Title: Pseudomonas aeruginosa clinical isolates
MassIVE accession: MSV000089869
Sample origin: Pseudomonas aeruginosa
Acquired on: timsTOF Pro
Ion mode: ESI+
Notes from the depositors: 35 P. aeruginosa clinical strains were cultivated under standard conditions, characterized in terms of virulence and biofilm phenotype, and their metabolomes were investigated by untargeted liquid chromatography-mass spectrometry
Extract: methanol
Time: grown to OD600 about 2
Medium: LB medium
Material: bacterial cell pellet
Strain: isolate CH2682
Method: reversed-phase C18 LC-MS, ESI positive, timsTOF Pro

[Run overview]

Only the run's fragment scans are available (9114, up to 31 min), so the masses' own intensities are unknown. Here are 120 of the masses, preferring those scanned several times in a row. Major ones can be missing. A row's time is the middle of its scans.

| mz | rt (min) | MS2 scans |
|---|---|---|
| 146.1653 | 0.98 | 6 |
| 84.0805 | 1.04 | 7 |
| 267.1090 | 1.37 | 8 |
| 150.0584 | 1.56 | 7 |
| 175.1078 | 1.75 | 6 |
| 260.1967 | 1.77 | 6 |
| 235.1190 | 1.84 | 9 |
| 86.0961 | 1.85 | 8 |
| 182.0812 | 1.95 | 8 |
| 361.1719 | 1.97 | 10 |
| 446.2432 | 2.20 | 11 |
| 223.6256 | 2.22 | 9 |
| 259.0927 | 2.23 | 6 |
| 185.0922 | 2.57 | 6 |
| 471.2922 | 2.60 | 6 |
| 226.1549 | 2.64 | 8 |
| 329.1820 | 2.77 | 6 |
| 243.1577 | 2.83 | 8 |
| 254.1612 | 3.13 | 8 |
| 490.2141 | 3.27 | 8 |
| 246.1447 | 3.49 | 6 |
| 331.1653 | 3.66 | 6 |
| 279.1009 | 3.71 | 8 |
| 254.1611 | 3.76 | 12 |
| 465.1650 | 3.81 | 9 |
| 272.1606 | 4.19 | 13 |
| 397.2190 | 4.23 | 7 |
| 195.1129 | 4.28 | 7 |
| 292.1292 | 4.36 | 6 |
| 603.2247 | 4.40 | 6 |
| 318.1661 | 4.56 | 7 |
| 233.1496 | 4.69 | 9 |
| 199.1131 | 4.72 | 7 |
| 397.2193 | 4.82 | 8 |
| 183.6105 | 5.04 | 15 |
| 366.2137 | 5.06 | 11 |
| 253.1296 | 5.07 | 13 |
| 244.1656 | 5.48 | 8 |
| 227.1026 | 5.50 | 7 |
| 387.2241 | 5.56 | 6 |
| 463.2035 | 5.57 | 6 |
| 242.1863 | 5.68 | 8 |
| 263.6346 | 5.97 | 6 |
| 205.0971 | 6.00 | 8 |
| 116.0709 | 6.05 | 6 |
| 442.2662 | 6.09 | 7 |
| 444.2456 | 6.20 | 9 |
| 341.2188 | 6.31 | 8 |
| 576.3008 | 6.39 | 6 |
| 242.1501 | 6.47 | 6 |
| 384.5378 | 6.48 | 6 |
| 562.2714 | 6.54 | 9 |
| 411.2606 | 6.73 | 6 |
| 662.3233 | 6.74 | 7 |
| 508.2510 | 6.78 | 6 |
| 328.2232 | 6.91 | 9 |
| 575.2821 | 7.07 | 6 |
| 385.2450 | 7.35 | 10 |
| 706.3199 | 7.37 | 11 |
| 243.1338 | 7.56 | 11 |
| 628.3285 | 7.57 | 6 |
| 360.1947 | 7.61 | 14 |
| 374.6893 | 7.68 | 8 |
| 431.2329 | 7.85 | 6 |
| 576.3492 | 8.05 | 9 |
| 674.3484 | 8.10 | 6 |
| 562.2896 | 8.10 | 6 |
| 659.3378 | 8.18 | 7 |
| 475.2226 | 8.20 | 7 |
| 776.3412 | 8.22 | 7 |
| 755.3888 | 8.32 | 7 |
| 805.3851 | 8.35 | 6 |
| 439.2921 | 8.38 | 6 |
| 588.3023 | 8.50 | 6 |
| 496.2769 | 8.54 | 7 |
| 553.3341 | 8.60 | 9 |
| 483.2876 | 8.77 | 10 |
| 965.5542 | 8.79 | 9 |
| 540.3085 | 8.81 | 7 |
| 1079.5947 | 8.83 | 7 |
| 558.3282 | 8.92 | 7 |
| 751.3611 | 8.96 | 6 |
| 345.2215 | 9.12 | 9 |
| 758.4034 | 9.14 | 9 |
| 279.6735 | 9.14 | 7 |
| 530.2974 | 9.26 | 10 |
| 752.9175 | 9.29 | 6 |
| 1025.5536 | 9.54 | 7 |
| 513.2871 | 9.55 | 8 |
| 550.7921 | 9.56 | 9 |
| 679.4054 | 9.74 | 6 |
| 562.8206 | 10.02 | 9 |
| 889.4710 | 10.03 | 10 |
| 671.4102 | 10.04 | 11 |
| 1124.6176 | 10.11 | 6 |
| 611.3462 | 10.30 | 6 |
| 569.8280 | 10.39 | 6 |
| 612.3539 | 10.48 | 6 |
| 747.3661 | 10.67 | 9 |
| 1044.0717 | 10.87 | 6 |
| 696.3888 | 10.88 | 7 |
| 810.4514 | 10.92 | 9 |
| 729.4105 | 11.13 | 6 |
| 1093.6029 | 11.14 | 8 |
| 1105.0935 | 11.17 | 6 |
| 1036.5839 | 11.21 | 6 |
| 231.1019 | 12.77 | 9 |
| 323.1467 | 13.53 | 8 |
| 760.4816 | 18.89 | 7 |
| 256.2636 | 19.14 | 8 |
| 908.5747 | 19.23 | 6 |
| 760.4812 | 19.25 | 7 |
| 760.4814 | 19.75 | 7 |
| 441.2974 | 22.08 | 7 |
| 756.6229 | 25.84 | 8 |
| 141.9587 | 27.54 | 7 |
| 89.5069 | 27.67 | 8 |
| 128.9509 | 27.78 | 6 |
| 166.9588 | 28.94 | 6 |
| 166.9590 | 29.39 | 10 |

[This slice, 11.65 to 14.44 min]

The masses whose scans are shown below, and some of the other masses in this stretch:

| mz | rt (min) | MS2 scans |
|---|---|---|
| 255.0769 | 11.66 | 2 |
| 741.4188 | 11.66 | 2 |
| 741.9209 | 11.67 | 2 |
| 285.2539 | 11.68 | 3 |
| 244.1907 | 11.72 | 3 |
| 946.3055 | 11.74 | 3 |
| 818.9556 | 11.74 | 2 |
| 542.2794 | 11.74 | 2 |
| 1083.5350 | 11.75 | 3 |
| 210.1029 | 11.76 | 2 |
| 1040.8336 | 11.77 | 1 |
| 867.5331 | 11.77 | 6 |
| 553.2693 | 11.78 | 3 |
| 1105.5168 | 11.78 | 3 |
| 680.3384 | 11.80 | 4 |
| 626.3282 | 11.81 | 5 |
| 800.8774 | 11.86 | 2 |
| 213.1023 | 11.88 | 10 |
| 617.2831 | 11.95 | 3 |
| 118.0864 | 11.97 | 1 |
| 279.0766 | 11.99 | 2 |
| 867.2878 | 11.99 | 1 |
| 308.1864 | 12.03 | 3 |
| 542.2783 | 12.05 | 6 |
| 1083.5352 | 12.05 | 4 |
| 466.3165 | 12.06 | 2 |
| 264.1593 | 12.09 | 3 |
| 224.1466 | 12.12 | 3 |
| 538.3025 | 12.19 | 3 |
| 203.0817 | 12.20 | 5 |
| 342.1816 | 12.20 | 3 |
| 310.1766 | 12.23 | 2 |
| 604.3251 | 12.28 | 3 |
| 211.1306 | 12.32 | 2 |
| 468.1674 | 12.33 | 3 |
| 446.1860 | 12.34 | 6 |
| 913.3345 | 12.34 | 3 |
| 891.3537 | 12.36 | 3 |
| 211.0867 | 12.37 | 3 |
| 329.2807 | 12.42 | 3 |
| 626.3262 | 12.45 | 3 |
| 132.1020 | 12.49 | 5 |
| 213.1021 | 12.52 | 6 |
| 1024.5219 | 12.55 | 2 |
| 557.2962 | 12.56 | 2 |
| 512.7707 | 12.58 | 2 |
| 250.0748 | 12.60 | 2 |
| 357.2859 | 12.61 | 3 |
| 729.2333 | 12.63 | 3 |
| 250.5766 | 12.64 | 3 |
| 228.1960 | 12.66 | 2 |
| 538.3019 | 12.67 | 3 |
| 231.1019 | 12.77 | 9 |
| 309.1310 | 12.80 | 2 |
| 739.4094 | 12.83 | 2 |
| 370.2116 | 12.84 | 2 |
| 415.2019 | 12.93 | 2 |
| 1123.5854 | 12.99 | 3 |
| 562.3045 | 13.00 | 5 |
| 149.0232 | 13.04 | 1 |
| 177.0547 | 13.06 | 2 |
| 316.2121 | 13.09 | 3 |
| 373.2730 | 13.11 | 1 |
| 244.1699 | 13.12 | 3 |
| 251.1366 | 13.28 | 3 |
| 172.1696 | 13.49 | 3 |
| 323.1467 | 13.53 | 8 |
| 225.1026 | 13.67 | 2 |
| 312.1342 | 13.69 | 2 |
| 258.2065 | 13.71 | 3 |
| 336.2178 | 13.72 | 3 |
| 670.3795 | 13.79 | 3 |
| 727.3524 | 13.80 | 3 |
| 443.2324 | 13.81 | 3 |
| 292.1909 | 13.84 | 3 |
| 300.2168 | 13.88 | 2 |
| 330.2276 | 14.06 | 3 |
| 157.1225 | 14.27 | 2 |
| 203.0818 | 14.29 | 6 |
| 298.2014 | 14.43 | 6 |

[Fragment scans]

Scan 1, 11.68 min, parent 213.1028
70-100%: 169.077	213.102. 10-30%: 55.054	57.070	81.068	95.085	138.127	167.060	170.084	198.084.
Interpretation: Ion formula C13H13N2O+; adduct and structure open. A better scan would help confirm this.

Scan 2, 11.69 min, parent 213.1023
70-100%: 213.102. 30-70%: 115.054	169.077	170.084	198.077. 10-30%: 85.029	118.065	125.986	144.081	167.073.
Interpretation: Tentatively Harmine, COc1ccc2c(c1)[nH]c1c(C)nccc12 or a related isomer (C13H12N2O, [M+H]+).
Assigned peaks:
115.054 = C9H7+ (C4H6N2O lost)
118.065 = C8H8N+ (C5H5NO lost)
144.081 = C10H10N+ (C3H3NO lost)
167.073 = C12H9N+•
169.077 = C11H9N2+ (C2H4O lost)
170.084 = C11H10N2+•
213.102 = C13H13N2O+ precursor
Candidates for C13H12N2O [M+H]+, with the chance of each:
Harmine, COc1ccc2c(c1)[nH]c1c(C)nccc12 39%
6-Methoxyharman, COc1ccc2[nH]c3c(C)nccc3c2c1 14%
7-methoxy-1-methyl-2H-pyrido[3,4-b]indole, COc1ccc2c3cc[nH]c(C)c-3nc2c1 4%
not listed 43%

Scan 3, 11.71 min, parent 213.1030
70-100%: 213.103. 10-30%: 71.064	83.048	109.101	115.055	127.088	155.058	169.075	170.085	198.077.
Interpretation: Best ion formula, uncertain: C13H13N2O+.

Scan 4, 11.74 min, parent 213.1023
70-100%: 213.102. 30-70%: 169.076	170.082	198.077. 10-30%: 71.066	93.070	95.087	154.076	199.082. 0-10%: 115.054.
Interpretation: Ion formula C13H13N2O+; adduct and structure open. A better scan would help confirm this.

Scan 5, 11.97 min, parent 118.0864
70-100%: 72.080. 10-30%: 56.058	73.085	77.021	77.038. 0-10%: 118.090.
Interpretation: Ion formula C5H12NO2+; adduct and structure open. Class: Carboxylic acids and derivatives.
Assigned peaks:
72.080 = C4H10N+ (CH2O2 lost)

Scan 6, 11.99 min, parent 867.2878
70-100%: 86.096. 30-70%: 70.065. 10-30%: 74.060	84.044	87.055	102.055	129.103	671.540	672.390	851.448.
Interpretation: Fragments with one fitting formula: 129.103 C6H13N2O+, 102.055 C4H8NO2+, 87.055 C3H7N2O+, 84.044 C4H6NO+, 74.060 C3H8NO+, 70.065 C4H8N+. Commonly read as 84.044 (glutamate or glutamine fragment), 70.065 (proline immonium), though other structures fit. Formula: undetermined. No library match.

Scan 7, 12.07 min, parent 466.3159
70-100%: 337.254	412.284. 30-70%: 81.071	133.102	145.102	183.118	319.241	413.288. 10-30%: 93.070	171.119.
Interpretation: Ion formula C26H44NO6+; adduct and structure open. Class: Steroids and steroid derivatives.
Assigned peaks:
81.071 = C6H9+
93.070 = C7H9+
133.102 = C10H13+
145.102 = C11H13+
319.241 = C24H31+
337.254 = C24H33O+
412.284 = C26H38NO3+ (3 H2O lost)

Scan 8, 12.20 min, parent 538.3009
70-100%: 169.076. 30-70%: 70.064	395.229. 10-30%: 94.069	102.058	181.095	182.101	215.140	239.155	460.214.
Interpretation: Formula: undetermined. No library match.

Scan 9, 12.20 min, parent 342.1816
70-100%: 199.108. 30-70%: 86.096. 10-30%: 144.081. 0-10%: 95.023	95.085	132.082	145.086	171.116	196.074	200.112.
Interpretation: Best ion formula, uncertain: C19H24N3O3+.
Assigned peaks:
86.096 = C5H12N+
95.085 = C7H11+
144.081 = C10H10N+
171.116 = C13H15+
199.108 = C9H15N2O3+

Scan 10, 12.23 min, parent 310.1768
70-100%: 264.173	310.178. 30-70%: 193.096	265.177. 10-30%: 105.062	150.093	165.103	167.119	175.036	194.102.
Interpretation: Best ion formula, uncertain: C15H24N3O4+. A better scan would help confirm this.

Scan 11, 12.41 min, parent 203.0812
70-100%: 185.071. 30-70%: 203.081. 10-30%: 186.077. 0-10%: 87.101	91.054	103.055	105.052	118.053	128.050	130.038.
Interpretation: Tentatively Vasicinone, O=c1c2ccccc2nc2n1CCC2O (C11H10N2O2, [M+H]+). A better scan would help confirm this.
Assigned peaks:
91.054 = C7H7+
103.055 = C8H7+
128.050 = C9H6N+ (C2H5NO2 lost)
185.071 = C11H9N2O+ (H2O lost)
203.081 = C11H11N2O2+ precursor
Candidates for C11H10N2O2 [M+H]+, with the chance of each:
Vasicinone, O=c1c2ccccc2nc2n1CCC2O 54%
not listed 46%

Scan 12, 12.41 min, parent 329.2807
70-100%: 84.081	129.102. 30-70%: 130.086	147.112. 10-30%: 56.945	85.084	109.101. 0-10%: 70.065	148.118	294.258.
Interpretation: Tentatively Lys-C12:0, CCCCCCCCCCCC(=O)NC(CCCCN)C(=O)O or a related isomer (C18H36N2O3, [M+H]+).
Assigned peaks:
70.065 = C4H8N+
84.081 = C5H10N+
109.101 = C8H13+
129.102 = C6H13N2O+
130.086 = C6H12NO2+
147.112 = C6H15N2O2+

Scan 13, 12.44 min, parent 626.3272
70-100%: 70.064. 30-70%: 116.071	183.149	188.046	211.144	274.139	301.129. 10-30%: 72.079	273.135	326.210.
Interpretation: Fragments with one fitting formula: 116.071 C5H10NO2+. Formula: undetermined. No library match.

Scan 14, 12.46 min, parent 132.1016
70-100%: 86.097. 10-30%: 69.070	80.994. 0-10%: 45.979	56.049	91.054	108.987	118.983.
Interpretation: Tentatively Isoleucine, CCC(C)C(N)C(=O)O or a related isomer (C6H13NO2, [M+H]+). Class: Carboxylic acids and derivatives.
Assigned peaks:
56.049 = C3H6N+ (C3H8O2 lost)
69.070 = C5H9+ (CH5NO2 lost)
86.097 = C5H12N+ (CH2O2 lost)

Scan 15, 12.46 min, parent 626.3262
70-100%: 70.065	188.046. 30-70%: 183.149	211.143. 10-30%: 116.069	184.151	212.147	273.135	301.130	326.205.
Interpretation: Fragments with one fitting formula: 70.065 C4H8N+. Commonly read as 70.065 (proline immonium), though other structures fit. Formula: undetermined. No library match.

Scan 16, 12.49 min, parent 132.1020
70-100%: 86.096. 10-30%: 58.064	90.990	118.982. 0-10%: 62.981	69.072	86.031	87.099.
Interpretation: Tentatively Leucine, CC(C)CC(N)C(=O)O or a related isomer (C6H13NO2, [M+H]+). Class: Carboxylic acids and derivatives.
Assigned peaks:
58.064 = C3H8N+ (C3H6O2 lost)
86.096 = C5H12N+ (CH2O2 lost)

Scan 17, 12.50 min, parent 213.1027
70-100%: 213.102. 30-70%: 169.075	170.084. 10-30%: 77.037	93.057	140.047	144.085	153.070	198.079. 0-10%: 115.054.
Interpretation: Tentatively Harmine, COc1ccc2c(c1)[nH]c1c(C)nccc12 or a related isomer (C13H12N2O, [M+H]+).

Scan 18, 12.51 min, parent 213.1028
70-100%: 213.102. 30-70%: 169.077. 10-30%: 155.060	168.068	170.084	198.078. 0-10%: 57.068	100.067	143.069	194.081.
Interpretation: C13H13N2O+; most likely C13H12N2O as [M+H]+. No structure assigned.
Assigned peaks:
155.060 = C10H7N2+ (C3H6O lost)
168.068 = C11H8N2+•
169.077 = C11H9N2+ (C2H4O lost)
170.084 = C11H10N2+•
198.078 = C12H10N2O+•
213.102 = C13H13N2O+ precursor
Candidates for C13H12N2O [M+H]+, with the chance of each:
Harmine, COc1ccc2c(c1)[nH]c1c(C)nccc12 39%
6-Methoxyharman, COc1ccc2[nH]c3c(C)nccc3c2c1 13%
not listed 48%

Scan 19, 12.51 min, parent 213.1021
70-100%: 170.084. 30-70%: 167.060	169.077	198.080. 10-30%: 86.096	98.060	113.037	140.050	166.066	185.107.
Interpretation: Likely Harmine, COc1ccc2c(c1)[nH]c1c(C)nccc12 (C13H12N2O, [M+H]+).
Assigned peaks:
98.060 = C5H8NO+
140.050 = C10H6N+ (C3H7NO lost)
166.066 = C12H8N+ (CH5NO lost)
167.060 = C11H7N2+ (C2H6O lost)
169.077 = C11H9N2+ (C2H4O lost)
170.084 = C11H10N2+•
185.107 = C12H13N2+ (CO lost)
198.080 = C12H10N2O+•
Candidates for C13H12N2O [M+H]+, with the chance of each:
Harmine, COc1ccc2c(c1)[nH]c1c(C)nccc12 78%
6-Methoxyharman, COc1ccc2[nH]c3c(C)nccc3c2c1 7%
1,2-dimethyl-9H-pyrido[3,4-b]indol-7-one, Cc1c2[nH]c3cc(=O)ccc3c2ccn1C 3%
not listed 12%

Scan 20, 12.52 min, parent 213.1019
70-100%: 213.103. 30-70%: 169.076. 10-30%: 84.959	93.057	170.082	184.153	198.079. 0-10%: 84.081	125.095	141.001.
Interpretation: C13H13N2O+; most likely C13H12N2O as [M+H]+. No structure assigned.

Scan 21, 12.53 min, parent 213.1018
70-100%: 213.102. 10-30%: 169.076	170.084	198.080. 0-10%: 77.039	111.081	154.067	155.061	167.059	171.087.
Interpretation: Tentatively Harmine, COc1ccc2c(c1)[nH]c1c(C)nccc12 (C13H12N2O, [M+H]+).
Assigned peaks:
77.039 = C6H5+
155.061 = C10H7N2+ (C3H6O lost)
169.076 = C11H9N2+ (C2H4O lost)
170.084 = C11H10N2+•
198.080 = C12H10N2O+•
213.102 = C13H13N2O+ precursor
Candidates for C13H12N2O [M+H]+, with the chance of each:
Harmine, COc1ccc2c(c1)[nH]c1c(C)nccc12 58%
6-Methoxyharman, COc1ccc2[nH]c3c(C)nccc3c2c1 7%
not listed 35%

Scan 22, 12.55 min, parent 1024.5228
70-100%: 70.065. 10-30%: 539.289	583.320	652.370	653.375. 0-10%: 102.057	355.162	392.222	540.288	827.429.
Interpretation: Fragments with one fitting formula: 70.065 C4H8N+. Commonly read as 70.065 (proline immonium), though other structures fit. Formula: undetermined. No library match.

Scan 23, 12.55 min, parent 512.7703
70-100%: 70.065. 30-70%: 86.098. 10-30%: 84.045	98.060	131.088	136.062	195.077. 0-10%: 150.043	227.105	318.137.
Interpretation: Fragments with one fitting formula: 98.060 C5H8NO+, 70.065 C4H8N+. Commonly read as 70.065 (proline immonium), though other structures fit. Formula: undetermined. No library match.

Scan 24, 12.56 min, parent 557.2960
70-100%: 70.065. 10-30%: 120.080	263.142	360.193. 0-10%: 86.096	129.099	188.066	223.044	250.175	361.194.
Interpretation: C29H41N4O7+; most likely C29H40N4O7 as [M+H]+. No structure assigned. Class: Polypeptides. A better scan would help confirm this.
Assigned peaks:
70.065 = C4H8N+
86.096 = C5H12N+
188.066 = C6H10N3O4+
263.142 = C19H19O+

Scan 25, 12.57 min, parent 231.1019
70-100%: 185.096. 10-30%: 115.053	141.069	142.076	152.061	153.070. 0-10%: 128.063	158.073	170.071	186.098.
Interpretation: Precursor loses CH2O2 to 185.096. Formula candidates: C14H15O3+, score 0.83. The first would be C14H14O3 as [M+H]+. Assuming C14H15O3+: fragments: 185.096 C13H13O+, 153.070 C12H9+, 141.069 C11H9+, 115.053 C9H7+. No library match.

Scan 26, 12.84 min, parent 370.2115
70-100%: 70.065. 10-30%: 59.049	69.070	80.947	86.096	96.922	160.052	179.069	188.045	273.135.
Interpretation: Fragments with one fitting formula: 70.065 C4H8N+, 69.070 C5H9+, 59.049 C3H7O+. Commonly read as 70.065 (proline immonium), though other structures fit. Formula: undetermined. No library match.

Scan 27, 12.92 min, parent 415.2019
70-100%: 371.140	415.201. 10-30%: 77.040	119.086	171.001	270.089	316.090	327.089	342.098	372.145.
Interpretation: Ion formula C26H27N2O3+; adduct and structure open.
Assigned peaks:
119.086 = C9H11+
327.089 = C21H13NO3+•
371.140 = C23H19N2O3+ (C3H8 lost)
415.201 = C26H27N2O3+ precursor

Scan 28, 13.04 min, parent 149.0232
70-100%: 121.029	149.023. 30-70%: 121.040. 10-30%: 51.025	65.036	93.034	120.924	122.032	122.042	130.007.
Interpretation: Ion formula C8H5O3+; adduct and structure open. Much of the strong signal is not assigned to this ion.

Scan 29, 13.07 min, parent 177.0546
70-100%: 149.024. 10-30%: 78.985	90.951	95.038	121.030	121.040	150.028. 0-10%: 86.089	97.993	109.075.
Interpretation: C10H9O3+; most likely C10H8O3 as [M+H]+. No structure assigned.

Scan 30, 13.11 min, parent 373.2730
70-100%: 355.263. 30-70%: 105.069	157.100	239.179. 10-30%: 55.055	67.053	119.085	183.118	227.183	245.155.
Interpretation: Ion formula C24H37O3+; adduct and structure open.

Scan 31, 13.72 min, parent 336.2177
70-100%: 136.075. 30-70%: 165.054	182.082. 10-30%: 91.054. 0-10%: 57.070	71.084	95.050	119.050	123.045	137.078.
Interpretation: Formula C19H29NO4, ion [M+H]+. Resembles C10:0 N-Acyl Tyrosine (C(c1ccc(O)cc1)C(NC(=O)CCCCCCCCC)C(=O)O) but not peak for peak; possibly an isomer. Compound class: Organic acids and derivatives > Carboxylic acids and derivatives.
Assigned peaks:
57.070 = C4H9+
91.054 = C7H7+
123.045 = C7H7O2+
136.075 = C8H10NO+
165.054 = C9H9O3+
182.082 = C9H12NO3+

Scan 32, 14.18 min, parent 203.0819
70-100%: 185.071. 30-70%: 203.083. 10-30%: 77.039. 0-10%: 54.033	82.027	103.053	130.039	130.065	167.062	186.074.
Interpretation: Likely Vasicinone, O=c1c2ccccc2nc2n1CCC2O (C11H10N2O2, [M+H]+). Class: Diazanaphthalenes. A better scan would help confirm this.
Assigned peaks:
77.039 = C6H5+ phenyl
130.065 = C9H8N+ (C2H3NO2 lost)
185.071 = C11H9N2O+ (H2O lost)
203.083 = C11H11N2O2+ precursor
Candidates for C11H10N2O2 [M+H]+, with the chance of each:
Vasicinone, O=c1c2ccccc2nc2n1CCC2O 80%
not listed 20%

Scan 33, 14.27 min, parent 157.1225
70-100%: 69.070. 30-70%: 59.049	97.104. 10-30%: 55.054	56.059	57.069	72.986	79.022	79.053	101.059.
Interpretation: Ion formula C9H17O2+; adduct and structure open. A better scan would help confirm this.
Assigned peaks:
55.054 = C4H7+
57.069 = C4H9+
59.049 = C3H7O+ (C6H10O lost)
69.070 = C5H9+ (C4H8O2 lost)
101.059 = C5H9O2+ (C4H8 lost)

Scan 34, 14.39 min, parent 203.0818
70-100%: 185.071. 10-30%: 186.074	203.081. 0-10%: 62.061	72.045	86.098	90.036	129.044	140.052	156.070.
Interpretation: Likely Vasicinone, O=c1c2ccccc2nc2n1CCC2O (C11H10N2O2, [M+H]+). A better scan would help confirm this.
Assigned peaks:
72.045 = C3H6NO+
129.044 = C8H5N2+ (C3H6O2 lost)
185.071 = C11H9N2O+ (H2O lost)
203.081 = C11H11N2O2+ precursor
Candidates for C11H10N2O2 [M+H]+, with the chance of each:
Vasicinone, O=c1c2ccccc2nc2n1CCC2O 82%
not listed 18%

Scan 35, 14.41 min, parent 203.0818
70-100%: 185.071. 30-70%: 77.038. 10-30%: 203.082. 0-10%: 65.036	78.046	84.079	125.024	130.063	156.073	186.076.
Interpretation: Likely Vasicinone, O=c1c2ccccc2nc2n1CCC2O (C11H10N2O2, [M+H]+). Class: Diazanaphthalenes. A better scan would help confirm this.
Assigned peaks:
77.038 = C6H5+ phenyl
185.071 = C11H9N2O+ (H2O lost)
203.082 = C11H11N2O2+ precursor
Candidates for C11H10N2O2 [M+H]+, with the chance of each:
Vasicinone, O=c1c2ccccc2nc2n1CCC2O 81%
not listed 19%

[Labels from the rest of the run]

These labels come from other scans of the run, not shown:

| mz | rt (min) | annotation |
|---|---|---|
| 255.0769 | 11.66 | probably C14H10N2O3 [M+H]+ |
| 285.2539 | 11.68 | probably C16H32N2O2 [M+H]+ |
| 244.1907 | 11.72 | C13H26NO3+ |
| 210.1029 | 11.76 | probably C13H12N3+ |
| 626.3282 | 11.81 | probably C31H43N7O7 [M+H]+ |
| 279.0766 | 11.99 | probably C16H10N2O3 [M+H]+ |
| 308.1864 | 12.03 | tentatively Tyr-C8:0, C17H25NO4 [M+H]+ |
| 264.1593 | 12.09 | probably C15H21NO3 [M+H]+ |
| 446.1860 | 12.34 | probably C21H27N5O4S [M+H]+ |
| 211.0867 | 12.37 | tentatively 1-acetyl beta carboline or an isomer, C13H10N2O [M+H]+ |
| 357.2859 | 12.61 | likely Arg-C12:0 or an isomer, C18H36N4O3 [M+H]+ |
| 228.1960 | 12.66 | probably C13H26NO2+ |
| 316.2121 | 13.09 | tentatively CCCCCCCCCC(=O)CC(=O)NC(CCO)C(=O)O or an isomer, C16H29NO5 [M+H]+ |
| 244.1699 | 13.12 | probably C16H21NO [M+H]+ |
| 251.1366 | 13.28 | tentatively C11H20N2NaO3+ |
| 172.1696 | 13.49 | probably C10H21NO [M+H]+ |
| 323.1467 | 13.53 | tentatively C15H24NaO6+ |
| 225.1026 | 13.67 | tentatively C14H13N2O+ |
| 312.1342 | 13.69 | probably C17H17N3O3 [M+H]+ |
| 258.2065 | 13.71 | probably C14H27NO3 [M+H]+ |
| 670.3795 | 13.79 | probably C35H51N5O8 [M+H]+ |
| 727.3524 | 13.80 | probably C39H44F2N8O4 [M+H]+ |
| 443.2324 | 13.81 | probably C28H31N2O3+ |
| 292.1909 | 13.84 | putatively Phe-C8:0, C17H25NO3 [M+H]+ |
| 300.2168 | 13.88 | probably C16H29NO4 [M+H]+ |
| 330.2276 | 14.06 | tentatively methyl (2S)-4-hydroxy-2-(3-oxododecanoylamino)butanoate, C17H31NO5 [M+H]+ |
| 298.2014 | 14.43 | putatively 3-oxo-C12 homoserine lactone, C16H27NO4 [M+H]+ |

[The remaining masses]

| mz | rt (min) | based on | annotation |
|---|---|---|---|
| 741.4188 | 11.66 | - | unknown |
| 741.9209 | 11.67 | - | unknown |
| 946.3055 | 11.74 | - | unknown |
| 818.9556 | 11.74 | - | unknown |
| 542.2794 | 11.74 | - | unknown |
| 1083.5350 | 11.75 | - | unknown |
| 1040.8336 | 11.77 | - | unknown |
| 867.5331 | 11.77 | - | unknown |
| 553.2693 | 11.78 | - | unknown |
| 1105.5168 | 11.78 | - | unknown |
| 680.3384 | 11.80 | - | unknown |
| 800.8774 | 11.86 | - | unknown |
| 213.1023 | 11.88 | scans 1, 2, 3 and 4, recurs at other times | tentatively Harmine or an isomer, C13H12N2O [M+H]+ (perhaps background, or a peak's tail) |
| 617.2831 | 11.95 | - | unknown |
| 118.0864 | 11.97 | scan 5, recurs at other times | C5H12NO2+ (perhaps background, or a peak's tail) |
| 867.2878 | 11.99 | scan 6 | unknown |
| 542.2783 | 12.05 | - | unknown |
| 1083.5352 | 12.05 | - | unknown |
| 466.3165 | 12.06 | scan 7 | C26H44NO6+ |
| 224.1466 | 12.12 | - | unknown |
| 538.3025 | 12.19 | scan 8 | unknown |
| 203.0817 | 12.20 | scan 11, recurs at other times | tentatively Vasicinone, C11H10N2O2 [M+H]+ (perhaps background, or a peak's tail) |
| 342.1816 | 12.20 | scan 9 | tentatively C19H24N3O3+ |
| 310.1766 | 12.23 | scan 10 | tentatively C15H24N3O4+ |
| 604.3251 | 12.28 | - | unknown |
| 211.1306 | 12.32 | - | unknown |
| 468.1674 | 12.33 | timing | probably [M+Na]+ of the molecule that gives 446.1860 (C21H27N5O4S) |
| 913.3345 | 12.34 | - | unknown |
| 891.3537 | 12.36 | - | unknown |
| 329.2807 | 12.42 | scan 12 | tentatively Lys-C12:0 or an isomer, C18H36N2O3 [M+H]+ |
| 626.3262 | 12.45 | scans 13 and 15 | unknown |
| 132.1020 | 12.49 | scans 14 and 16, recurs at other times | tentatively Isoleucine or an isomer, C6H13NO2 [M+H]+ (perhaps background, or a peak's tail) |
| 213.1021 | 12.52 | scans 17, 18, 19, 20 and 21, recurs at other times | likely Harmine, C13H12N2O [M+H]+ (perhaps background, or a peak's tail) |
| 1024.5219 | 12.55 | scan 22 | unknown |
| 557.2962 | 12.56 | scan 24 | probably C29H40N4O7 [M+H]+ |
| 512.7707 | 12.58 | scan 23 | unknown |
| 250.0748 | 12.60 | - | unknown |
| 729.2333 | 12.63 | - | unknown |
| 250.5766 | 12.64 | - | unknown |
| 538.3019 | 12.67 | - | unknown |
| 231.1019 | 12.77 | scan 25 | unknown |
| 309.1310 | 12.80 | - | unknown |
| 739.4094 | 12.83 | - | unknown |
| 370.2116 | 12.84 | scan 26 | unknown |
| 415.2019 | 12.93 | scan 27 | C26H27N2O3+ |
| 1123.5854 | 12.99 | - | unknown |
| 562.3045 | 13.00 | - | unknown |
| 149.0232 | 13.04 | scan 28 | probably C8H5O3+ (the spectrum may be mixed) |
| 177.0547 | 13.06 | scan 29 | probably C10H8O3 [M+H]+ |
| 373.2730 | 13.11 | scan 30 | probably C24H37O3+ |
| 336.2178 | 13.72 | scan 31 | tentatively C10:0 N-Acyl Tyrosine or an isomer, C19H29NO4 [M+H]+ |
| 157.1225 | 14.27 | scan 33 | probably C9H17O2+ |
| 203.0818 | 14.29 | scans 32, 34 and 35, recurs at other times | likely Vasicinone, C11H10N2O2 [M+H]+ (perhaps background, or a peak's tail) |

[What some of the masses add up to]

- At 12.34 min, 2 masses probably come from one molecule, C21H27N5O4S: 446.1860 [M+H]+ and 468.1674 [M+Na]+.